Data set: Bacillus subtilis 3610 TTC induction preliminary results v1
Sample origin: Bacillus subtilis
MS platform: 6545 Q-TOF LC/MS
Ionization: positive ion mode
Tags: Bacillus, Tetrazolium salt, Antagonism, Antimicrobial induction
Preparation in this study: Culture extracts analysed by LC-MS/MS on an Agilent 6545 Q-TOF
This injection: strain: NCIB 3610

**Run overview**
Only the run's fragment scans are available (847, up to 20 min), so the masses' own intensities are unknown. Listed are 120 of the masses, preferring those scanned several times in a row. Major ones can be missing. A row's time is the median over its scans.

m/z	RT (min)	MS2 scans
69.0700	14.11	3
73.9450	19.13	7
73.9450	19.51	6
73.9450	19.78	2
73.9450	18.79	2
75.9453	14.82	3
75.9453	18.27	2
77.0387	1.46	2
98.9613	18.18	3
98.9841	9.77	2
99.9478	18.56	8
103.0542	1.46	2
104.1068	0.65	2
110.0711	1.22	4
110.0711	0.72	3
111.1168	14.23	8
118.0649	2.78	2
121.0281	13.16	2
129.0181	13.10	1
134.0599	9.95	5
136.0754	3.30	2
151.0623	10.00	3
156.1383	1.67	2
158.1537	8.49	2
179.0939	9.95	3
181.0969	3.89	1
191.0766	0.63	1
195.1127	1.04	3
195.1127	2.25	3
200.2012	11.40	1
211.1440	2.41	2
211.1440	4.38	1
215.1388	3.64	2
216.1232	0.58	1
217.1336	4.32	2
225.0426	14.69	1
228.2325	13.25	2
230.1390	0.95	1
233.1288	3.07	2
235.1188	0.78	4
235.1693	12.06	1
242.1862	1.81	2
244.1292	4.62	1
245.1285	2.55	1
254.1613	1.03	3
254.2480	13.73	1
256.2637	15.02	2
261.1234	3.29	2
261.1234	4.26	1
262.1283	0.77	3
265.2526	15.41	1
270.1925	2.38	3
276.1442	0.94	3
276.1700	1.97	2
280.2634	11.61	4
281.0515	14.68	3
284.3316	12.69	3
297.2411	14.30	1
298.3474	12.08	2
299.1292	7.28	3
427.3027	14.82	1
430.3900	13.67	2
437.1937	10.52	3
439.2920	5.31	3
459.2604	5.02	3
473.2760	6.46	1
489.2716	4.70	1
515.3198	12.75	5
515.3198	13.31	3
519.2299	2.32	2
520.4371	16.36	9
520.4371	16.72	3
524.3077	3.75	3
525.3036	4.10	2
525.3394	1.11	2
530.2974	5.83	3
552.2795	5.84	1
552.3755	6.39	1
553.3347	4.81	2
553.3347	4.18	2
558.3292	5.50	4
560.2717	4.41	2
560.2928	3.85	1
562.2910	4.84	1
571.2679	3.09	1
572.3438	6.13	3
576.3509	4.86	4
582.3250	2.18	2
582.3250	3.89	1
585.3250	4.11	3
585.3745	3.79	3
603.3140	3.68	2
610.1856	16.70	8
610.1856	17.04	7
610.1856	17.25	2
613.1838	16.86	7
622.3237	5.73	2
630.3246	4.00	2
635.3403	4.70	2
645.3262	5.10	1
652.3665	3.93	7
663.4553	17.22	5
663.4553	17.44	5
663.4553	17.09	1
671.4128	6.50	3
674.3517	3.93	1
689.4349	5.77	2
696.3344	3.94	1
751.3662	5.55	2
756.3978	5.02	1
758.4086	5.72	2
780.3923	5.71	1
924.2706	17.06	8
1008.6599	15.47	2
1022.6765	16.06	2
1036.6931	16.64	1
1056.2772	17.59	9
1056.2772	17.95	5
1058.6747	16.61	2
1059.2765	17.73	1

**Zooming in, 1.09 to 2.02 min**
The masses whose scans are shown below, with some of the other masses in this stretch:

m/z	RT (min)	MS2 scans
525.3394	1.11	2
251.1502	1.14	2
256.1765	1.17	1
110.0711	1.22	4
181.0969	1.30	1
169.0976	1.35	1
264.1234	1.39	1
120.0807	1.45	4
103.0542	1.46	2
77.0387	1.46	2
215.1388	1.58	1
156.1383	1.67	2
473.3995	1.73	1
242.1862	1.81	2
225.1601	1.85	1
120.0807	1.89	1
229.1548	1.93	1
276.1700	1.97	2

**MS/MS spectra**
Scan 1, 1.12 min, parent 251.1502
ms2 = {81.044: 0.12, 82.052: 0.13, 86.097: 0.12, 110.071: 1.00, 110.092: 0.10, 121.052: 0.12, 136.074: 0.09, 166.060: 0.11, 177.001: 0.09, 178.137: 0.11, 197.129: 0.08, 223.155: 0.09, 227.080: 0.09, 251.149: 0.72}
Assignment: Ion C12H19N4O2+, likely [M+H]+ of C12H18N4O2; structure open.
Chance of each structure: Cyclo(histidyl-leucyl), CC(C)CC1NC(=O)C(Cc2cnc[nH]2)NC1=O as [M+H]+ 0.11; Histidinyl-Leucine, CC(C)CC(NC(=O)C(N)Cc1c[nH]cn1)C(=O)O as [M+H-H2O]+ 0.04; something else 0.85
Assigned peaks: m/z 81.044 C4H5N2+; m/z 86.097 C5H12N+; m/z 110.071 C5H8N3+; m/z 121.052 C7H7NO+•; m/z 166.060 C7H8N3O2+ loss of C5H11N; m/z 197.129 C10H17N2O2+ loss of C2H2N2; m/z 223.155 C11H19N4O+ loss of CO; m/z 251.149 C12H19N4O2+ precursor

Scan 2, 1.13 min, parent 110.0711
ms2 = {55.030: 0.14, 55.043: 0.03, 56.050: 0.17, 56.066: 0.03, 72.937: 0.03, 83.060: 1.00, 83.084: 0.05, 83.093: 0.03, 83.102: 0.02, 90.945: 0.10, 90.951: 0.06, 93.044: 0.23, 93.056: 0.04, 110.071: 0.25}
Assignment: Ion C5H8N3+, likely [M+H]+ of C5H7N3; structure open.
Chance of each structure for C5H7N3 [M+H]+: 2-(1H-imidazol-5-yl)ethenamine, NC=Cc1cnc[nH]1 0.07; 3,4-diaminopyridine, N=c1cc[nH]cc1N 0.06; 5-ethenyl-1H-imidazol-4-amine, C=Cc1[nH]cnc1N 0.03; something else 0.84
Assigned peaks: m/z 55.030 C2H3N2+ loss of C3H5N; m/z 56.050 C3H6N+ loss of C2H2N2; m/z 83.060 C4H7N2+ loss of HCN; m/z 93.044 C5H5N2+ loss of NH3; m/z 110.071 C5H8N3+ precursor

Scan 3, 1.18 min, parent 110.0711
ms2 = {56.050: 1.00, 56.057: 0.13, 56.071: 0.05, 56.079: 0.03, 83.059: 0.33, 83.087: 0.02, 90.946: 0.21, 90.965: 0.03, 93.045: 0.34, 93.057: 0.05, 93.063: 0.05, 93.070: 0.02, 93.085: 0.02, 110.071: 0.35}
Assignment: Ion C5H8N3+, likely [M+H]+ of C5H7N3; structure open. A better scan would help confirm this.
Assigned peaks: m/z 56.050 C3H6N+ loss of C2H2N2; m/z 93.045 C5H5N2+ loss of NH3; m/z 110.071 C5H8N3+ precursor

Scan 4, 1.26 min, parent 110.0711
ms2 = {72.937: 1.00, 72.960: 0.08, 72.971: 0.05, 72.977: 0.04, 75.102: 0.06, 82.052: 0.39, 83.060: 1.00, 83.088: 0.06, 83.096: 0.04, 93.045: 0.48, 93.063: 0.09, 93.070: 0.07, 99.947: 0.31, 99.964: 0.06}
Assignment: Ion C5H8N3+, likely [M+H]+ of C5H7N3; structure open.
Assigned peaks: m/z 83.060 C4H7N2+ loss of HCN; m/z 93.045 C5H5N2+ loss of NH3

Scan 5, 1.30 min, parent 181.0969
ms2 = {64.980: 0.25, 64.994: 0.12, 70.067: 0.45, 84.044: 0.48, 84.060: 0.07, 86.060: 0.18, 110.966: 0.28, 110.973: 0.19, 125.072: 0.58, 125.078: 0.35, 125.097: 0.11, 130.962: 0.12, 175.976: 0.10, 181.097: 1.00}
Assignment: Tentative composition C9H13N2O2+.

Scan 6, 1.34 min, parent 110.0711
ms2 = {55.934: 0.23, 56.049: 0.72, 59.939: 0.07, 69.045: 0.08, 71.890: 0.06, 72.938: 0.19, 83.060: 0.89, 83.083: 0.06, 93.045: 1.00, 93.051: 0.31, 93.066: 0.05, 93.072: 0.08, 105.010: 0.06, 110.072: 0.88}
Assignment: Ion C5H8N3+, likely [M+H]+ of C5H7N3; structure open. A better scan would help confirm this.
Chance of each structure for C5H7N3 [M+H]+: 2-(1H-imidazol-5-yl)ethenamine, NC=Cc1cnc[nH]1 0.06; 3,4-diaminopyridine, N=c1cc[nH]cc1N 0.05; 5-ethenyl-1H-imidazol-4-amine, C=Cc1[nH]cnc1N 0.03; something else 0.86
Assigned peaks: m/z 56.049 C3H6N+ loss of C2H2N2; m/z 69.045 C3H5N2+ loss of C2H3N; m/z 83.060 C4H7N2+ loss of HCN; m/z 93.045 C5H5N2+ loss of NH3; m/z 110.072 C5H8N3+ precursor

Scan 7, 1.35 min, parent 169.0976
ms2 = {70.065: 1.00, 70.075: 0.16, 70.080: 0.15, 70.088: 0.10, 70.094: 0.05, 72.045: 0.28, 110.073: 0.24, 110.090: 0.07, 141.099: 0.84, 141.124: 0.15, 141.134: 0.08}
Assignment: Ion C8H13N2O2+, likely [M+H]+ of C8H12N2O2; structure open.
Chance of each structure for C8H12N2O2 [M+H]+: Cyclo(-Ala-Pro), CC1N=C(O)C2CCCN2C1=O 0.22; something else 0.78
Assigned peaks: m/z 70.065 C4H8N+ loss of C4H5NO2; m/z 72.045 C3H6NO+ loss of C5H7NO

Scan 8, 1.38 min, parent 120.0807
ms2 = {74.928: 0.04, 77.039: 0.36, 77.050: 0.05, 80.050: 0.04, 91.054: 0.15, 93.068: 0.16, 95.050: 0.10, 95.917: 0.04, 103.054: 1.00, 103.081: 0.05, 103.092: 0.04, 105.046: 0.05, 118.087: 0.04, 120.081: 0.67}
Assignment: Composition C8H10N+; not identified further. A better scan would help confirm this.
Assigned peaks: m/z 77.039 C6H5+ loss of C2H5N; m/z 91.054 C7H7+ loss of CH3N; m/z 103.054 C8H7+ loss of NH3; m/z 120.081 C8H10N+ precursor

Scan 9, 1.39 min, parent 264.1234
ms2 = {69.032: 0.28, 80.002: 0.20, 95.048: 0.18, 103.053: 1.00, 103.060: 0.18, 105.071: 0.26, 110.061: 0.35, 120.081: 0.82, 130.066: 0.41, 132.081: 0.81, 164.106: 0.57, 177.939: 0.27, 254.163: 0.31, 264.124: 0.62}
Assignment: Ion C14H18NO4+, likely [M+H]+ of C14H17NO4; structure open.
Assigned peaks: m/z 95.048 C6H7O+; m/z 103.053 C8H7+; m/z 110.061 C6H8NO+; m/z 120.081 C8H10N+; m/z 132.081 C9H10N+; m/z 164.106 C10H14NO+; m/z 264.124 C14H18NO4+ precursor

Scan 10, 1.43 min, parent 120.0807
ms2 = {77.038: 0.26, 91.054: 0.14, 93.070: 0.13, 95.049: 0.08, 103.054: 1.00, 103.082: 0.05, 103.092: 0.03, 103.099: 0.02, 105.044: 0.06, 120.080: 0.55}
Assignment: Composition C8H10N+; not identified further.
Assigned peaks: m/z 77.038 C6H5+ loss of C2H5N; m/z 91.054 C7H7+ loss of CH3N; m/z 93.070 C7H9+ loss of HCN; m/z 103.054 C8H7+ loss of NH3; m/z 120.080 C8H10N+ precursor

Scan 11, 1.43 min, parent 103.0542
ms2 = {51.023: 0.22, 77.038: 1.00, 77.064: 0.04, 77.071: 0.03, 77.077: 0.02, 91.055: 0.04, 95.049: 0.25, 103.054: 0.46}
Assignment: Composition C8H7+; not identified further.
Assigned peaks: m/z 51.023 C4H3+ loss of C4H4; m/z 77.038 C6H5+ loss of C2H2; m/z 103.054 C8H7+ precursor

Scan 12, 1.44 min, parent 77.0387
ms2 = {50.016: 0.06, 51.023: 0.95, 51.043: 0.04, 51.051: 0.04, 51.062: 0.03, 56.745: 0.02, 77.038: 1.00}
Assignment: Tentative composition C6H5+.
Assigned peaks: m/z 51.023 C4H3+ loss of C2H2; m/z 77.038 C6H5+ precursor

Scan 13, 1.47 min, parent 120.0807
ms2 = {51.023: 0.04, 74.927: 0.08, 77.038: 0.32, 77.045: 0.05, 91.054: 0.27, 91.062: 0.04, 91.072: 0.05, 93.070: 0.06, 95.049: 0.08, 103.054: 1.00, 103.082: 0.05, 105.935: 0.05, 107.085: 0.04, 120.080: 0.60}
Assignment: Composition C8H10N+; not identified further.
Assigned peaks: m/z 51.023 C4H3+ loss of C4H7N; m/z 77.038 C6H5+ loss of C2H5N; m/z 91.054 C7H7+ loss of CH3N; m/z 93.070 C7H9+ loss of HCN; m/z 103.054 C8H7+ loss of NH3; m/z 120.080 C8H10N+ precursor

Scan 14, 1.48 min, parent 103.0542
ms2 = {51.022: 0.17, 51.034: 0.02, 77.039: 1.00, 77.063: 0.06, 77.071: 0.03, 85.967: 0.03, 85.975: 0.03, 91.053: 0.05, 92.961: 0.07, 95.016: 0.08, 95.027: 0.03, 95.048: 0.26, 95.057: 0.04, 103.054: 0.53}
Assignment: Composition C8H7+; not identified further.
Assigned peaks: m/z 51.022 C4H3+ loss of C4H4; m/z 77.039 C6H5+ loss of C2H2; m/z 103.054 C8H7+ precursor

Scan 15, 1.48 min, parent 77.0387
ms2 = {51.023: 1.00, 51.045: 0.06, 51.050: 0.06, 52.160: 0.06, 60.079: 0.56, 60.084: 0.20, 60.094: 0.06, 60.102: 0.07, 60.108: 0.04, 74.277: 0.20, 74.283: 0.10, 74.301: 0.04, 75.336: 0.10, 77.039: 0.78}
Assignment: Tentative composition C6H5+. A better scan would help confirm this.

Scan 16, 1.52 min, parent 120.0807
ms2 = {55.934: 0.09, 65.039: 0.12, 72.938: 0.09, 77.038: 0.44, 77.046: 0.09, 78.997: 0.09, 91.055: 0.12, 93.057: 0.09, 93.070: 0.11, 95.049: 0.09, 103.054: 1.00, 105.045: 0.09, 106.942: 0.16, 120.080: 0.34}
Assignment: Composition C8H10N+; not identified further.
Assigned peaks: m/z 65.039 C5H5+ loss of C3H5N; m/z 77.038 C6H5+ loss of C2H5N; m/z 91.055 C7H7+ loss of CH3N; m/z 93.070 C7H9+ loss of HCN; m/z 103.054 C8H7+ loss of NH3; m/z 120.080 C8H10N+ precursor

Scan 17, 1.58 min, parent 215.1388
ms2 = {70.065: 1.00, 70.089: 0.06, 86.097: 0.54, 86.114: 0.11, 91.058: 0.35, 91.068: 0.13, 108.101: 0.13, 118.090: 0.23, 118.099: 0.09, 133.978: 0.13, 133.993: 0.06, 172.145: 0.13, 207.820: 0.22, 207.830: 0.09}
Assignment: Ion C10H19N2O3+, likely [M+H]+ of C10H18N2O3; structure open.
Assigned peaks: m/z 70.065 C4H8N+; m/z 86.097 C5H12N+

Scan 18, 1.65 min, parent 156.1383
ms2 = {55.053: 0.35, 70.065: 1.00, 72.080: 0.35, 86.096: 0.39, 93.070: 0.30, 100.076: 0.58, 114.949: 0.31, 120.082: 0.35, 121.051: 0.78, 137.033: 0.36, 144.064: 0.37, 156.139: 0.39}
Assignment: Ion C9H18NO+, likely [M+H]+ of C9H17NO; structure open.
Chance of each structure for C9H17NO [M+H]+: 2-(1-pyrrolidinyl)-3-pentanone, CCC(=O)C(C)N1CCCC1 0.21; N-non-7-en-4-ylidenehydroxylamine, CC=CCCC(CCC)=NO 0.09; 4,4-diethyl-3,3-dimethylazetidin-2-one, CCC1(CC)NC(=O)C1(C)C 0.07; something else 0.63
Assigned peaks: m/z 55.053 C4H7+; m/z 70.065 C4H8N+ loss of C5H10O; m/z 72.080 C4H10N+ loss of C5H8O; m/z 86.096 C5H12N+ loss of C4H6O; m/z 93.070 C7H9+; m/z 100.076 C5H10NO+ loss of C4H8; m/z 156.139 C9H18NO+ precursor

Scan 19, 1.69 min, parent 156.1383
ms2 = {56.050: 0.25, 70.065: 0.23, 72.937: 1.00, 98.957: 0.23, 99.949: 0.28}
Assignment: Ion C9H18NO+, likely [M+H]+ of C9H17NO; structure open. Much of the strong signal is not assigned to this ion.

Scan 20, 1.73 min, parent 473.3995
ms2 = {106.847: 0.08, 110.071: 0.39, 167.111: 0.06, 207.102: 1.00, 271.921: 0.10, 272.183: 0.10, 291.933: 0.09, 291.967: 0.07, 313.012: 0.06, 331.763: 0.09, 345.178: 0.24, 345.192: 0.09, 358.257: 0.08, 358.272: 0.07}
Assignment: Likely alpha-TOCHOPHERYL ACETATE, CC(=O)Oc1c(C)c(C)c2c(c1C)CCC(C)(CCCC(C)CCCC(C)CCCC(C)C)O2 or a close isomer (C31H52O3, [M+H]+).
Assigned peaks: m/z 207.102 C12H15O3+

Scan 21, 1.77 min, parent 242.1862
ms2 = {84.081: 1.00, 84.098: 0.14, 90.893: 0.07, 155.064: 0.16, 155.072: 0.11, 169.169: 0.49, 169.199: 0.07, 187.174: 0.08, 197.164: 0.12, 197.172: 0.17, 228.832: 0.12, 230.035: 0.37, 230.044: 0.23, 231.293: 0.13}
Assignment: Tentative composition C12H24N3O2+. This ion alone may not settle the call.
Assigned peaks: m/z 84.081 C5H10N+; m/z 169.169 C10H21N2+ loss of C2H3NO2; m/z 197.164 C11H21N2O+ loss of CH3NO

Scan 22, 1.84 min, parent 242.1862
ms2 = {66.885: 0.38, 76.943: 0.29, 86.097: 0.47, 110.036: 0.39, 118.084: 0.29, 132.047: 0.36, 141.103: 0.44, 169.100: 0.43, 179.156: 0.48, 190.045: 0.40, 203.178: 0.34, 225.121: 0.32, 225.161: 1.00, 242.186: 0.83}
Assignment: Tentative composition C12H24N3O2+. This ion alone may not settle the call.

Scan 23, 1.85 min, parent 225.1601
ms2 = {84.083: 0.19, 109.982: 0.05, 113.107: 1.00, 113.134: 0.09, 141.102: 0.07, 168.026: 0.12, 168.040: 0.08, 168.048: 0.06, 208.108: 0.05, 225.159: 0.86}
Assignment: Formula candidates: C12H21N2O2+ 0.14.

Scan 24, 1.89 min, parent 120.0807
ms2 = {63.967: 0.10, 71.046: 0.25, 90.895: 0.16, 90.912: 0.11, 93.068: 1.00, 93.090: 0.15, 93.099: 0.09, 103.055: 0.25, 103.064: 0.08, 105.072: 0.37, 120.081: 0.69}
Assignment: Tentative composition C8H10N+.

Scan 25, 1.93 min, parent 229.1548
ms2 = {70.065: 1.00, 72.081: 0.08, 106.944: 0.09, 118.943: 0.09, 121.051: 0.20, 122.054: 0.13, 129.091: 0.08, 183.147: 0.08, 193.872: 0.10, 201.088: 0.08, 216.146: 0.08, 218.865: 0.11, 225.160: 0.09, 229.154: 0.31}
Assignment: Ion C11H21N2O3+, likely [M+H]+ of C11H20N2O3; structure open.
Chance of each structure for C11H20N2O3 [M+H]+: Pro-ile, CCC(C)C(NC(=O)C1CCCN1)C(=O)O 0.15; something else 0.85
Assigned peaks: m/z 70.065 C4H8N+; m/z 72.081 C4H10N+; m/z 129.091 C7H13O2+; m/z 229.154 C11H21N2O3+ precursor

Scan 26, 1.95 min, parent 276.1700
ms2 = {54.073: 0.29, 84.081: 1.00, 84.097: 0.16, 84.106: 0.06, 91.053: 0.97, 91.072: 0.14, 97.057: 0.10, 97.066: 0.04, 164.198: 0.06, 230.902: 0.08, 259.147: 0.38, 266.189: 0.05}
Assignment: Tentative composition C15H22N3O2+.

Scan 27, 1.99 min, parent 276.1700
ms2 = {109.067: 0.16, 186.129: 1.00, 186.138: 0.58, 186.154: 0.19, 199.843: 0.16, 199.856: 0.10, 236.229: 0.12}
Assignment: Tentative composition C15H22N3O2+. A better scan would help confirm this.

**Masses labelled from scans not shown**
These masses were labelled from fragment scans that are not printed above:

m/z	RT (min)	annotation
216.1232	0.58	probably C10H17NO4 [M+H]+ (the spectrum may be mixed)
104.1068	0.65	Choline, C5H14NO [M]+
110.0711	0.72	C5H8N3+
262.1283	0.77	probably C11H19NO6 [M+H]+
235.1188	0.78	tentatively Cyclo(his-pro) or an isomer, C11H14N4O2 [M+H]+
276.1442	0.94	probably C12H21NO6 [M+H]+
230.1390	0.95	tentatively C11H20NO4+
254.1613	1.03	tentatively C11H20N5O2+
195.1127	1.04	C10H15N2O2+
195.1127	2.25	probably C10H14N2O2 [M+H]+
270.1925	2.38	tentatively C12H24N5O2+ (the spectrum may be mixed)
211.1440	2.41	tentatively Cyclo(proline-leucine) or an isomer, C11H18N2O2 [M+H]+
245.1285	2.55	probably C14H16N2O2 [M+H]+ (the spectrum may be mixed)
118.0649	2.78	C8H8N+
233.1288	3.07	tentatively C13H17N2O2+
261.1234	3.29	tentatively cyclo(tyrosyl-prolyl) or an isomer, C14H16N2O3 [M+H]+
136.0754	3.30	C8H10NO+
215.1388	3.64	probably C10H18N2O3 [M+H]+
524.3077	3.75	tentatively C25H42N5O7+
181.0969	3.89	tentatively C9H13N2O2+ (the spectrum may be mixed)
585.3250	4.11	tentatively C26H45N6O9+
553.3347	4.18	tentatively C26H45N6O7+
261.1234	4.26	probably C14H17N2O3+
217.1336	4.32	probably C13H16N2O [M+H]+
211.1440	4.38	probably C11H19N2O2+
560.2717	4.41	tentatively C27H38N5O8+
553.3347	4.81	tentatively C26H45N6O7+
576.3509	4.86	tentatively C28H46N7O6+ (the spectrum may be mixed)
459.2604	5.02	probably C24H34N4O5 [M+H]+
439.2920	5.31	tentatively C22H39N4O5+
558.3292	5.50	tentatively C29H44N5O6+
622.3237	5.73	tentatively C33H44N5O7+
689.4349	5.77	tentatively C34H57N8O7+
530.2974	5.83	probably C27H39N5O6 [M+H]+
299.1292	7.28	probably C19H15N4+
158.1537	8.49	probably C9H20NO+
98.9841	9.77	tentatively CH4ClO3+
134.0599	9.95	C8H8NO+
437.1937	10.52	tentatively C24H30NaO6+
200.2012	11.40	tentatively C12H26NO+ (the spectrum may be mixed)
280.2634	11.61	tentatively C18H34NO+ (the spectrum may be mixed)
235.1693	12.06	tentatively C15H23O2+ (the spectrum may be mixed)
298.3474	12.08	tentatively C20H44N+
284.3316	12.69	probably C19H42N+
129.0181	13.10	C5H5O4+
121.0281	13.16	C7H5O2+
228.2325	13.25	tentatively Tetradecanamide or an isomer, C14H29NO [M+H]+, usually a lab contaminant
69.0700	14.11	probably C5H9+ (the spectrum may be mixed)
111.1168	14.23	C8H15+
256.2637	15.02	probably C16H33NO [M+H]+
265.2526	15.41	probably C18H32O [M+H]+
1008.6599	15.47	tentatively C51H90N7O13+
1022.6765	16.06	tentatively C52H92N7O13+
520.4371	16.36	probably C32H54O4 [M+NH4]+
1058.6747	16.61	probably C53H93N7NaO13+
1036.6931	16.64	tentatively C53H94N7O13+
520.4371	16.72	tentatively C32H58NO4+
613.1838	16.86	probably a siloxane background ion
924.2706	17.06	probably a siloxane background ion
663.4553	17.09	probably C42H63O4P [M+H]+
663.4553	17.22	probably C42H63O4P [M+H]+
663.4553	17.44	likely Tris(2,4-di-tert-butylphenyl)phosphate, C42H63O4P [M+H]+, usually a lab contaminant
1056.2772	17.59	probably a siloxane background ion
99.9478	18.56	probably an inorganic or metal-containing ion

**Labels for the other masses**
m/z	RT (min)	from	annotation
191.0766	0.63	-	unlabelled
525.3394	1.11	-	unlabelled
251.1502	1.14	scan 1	probably C12H18N4O2 [M+H]+
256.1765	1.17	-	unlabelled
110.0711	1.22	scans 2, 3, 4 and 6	probably C5H7N3 [M+H]+
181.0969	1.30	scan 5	tentatively C9H13N2O2+
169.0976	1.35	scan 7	probably C8H12N2O2 [M+H]+
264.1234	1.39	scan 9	probably C14H17NO4 [M+H]+
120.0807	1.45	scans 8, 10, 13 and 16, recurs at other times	probably C8H10N+ (perhaps background, or a peak's tail)
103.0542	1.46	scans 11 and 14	C8H7+
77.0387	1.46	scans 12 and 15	tentatively C6H5+
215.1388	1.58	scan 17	probably C10H18N2O3 [M+H]+
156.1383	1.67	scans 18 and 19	probably C9H17NO [M+H]+
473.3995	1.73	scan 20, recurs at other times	likely alpha-TOCHOPHERYL ACETATE or an isomer, C31H52O3 [M+H]+ (perhaps background, or a peak's tail)
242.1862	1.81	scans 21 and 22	tentatively C12H24N3O2+
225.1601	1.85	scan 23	unlabelled
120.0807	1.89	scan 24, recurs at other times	tentatively C8H10N+ (perhaps background, or a peak's tail)
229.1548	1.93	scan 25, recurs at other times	probably C11H20N2O3 [M+H]+ (perhaps background, or a peak's tail)
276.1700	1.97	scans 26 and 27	tentatively C15H22N3O2+
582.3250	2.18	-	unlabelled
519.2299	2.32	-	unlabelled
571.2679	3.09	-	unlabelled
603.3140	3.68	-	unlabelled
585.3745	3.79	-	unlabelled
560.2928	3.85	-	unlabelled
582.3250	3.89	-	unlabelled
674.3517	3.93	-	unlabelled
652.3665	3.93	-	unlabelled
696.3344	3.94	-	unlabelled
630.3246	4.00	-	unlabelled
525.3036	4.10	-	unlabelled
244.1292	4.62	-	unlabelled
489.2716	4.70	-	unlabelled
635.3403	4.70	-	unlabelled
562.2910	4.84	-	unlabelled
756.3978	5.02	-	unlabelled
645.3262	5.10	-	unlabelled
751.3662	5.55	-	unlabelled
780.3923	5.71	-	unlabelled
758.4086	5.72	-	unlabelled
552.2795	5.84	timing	probably [M+Na]+ of the molecule that gives 530.2974 (C27H39N5O6)
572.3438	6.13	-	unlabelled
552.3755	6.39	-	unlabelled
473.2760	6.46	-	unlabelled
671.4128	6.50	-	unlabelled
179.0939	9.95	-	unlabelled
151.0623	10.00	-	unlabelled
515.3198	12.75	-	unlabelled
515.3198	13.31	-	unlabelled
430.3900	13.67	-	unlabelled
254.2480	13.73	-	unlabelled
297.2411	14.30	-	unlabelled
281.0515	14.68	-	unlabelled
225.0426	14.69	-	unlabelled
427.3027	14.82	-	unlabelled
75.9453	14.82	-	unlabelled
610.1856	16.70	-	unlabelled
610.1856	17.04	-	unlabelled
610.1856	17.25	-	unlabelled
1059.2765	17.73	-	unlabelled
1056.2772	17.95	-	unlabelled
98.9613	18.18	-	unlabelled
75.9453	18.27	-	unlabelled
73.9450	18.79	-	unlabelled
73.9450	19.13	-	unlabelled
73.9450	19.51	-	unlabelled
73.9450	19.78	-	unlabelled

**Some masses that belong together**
- At 5.83 min, 2 masses probably come from one molecule, C27H39N5O6: 530.2974 [M+H]+ and 552.2795 [M+Na]+.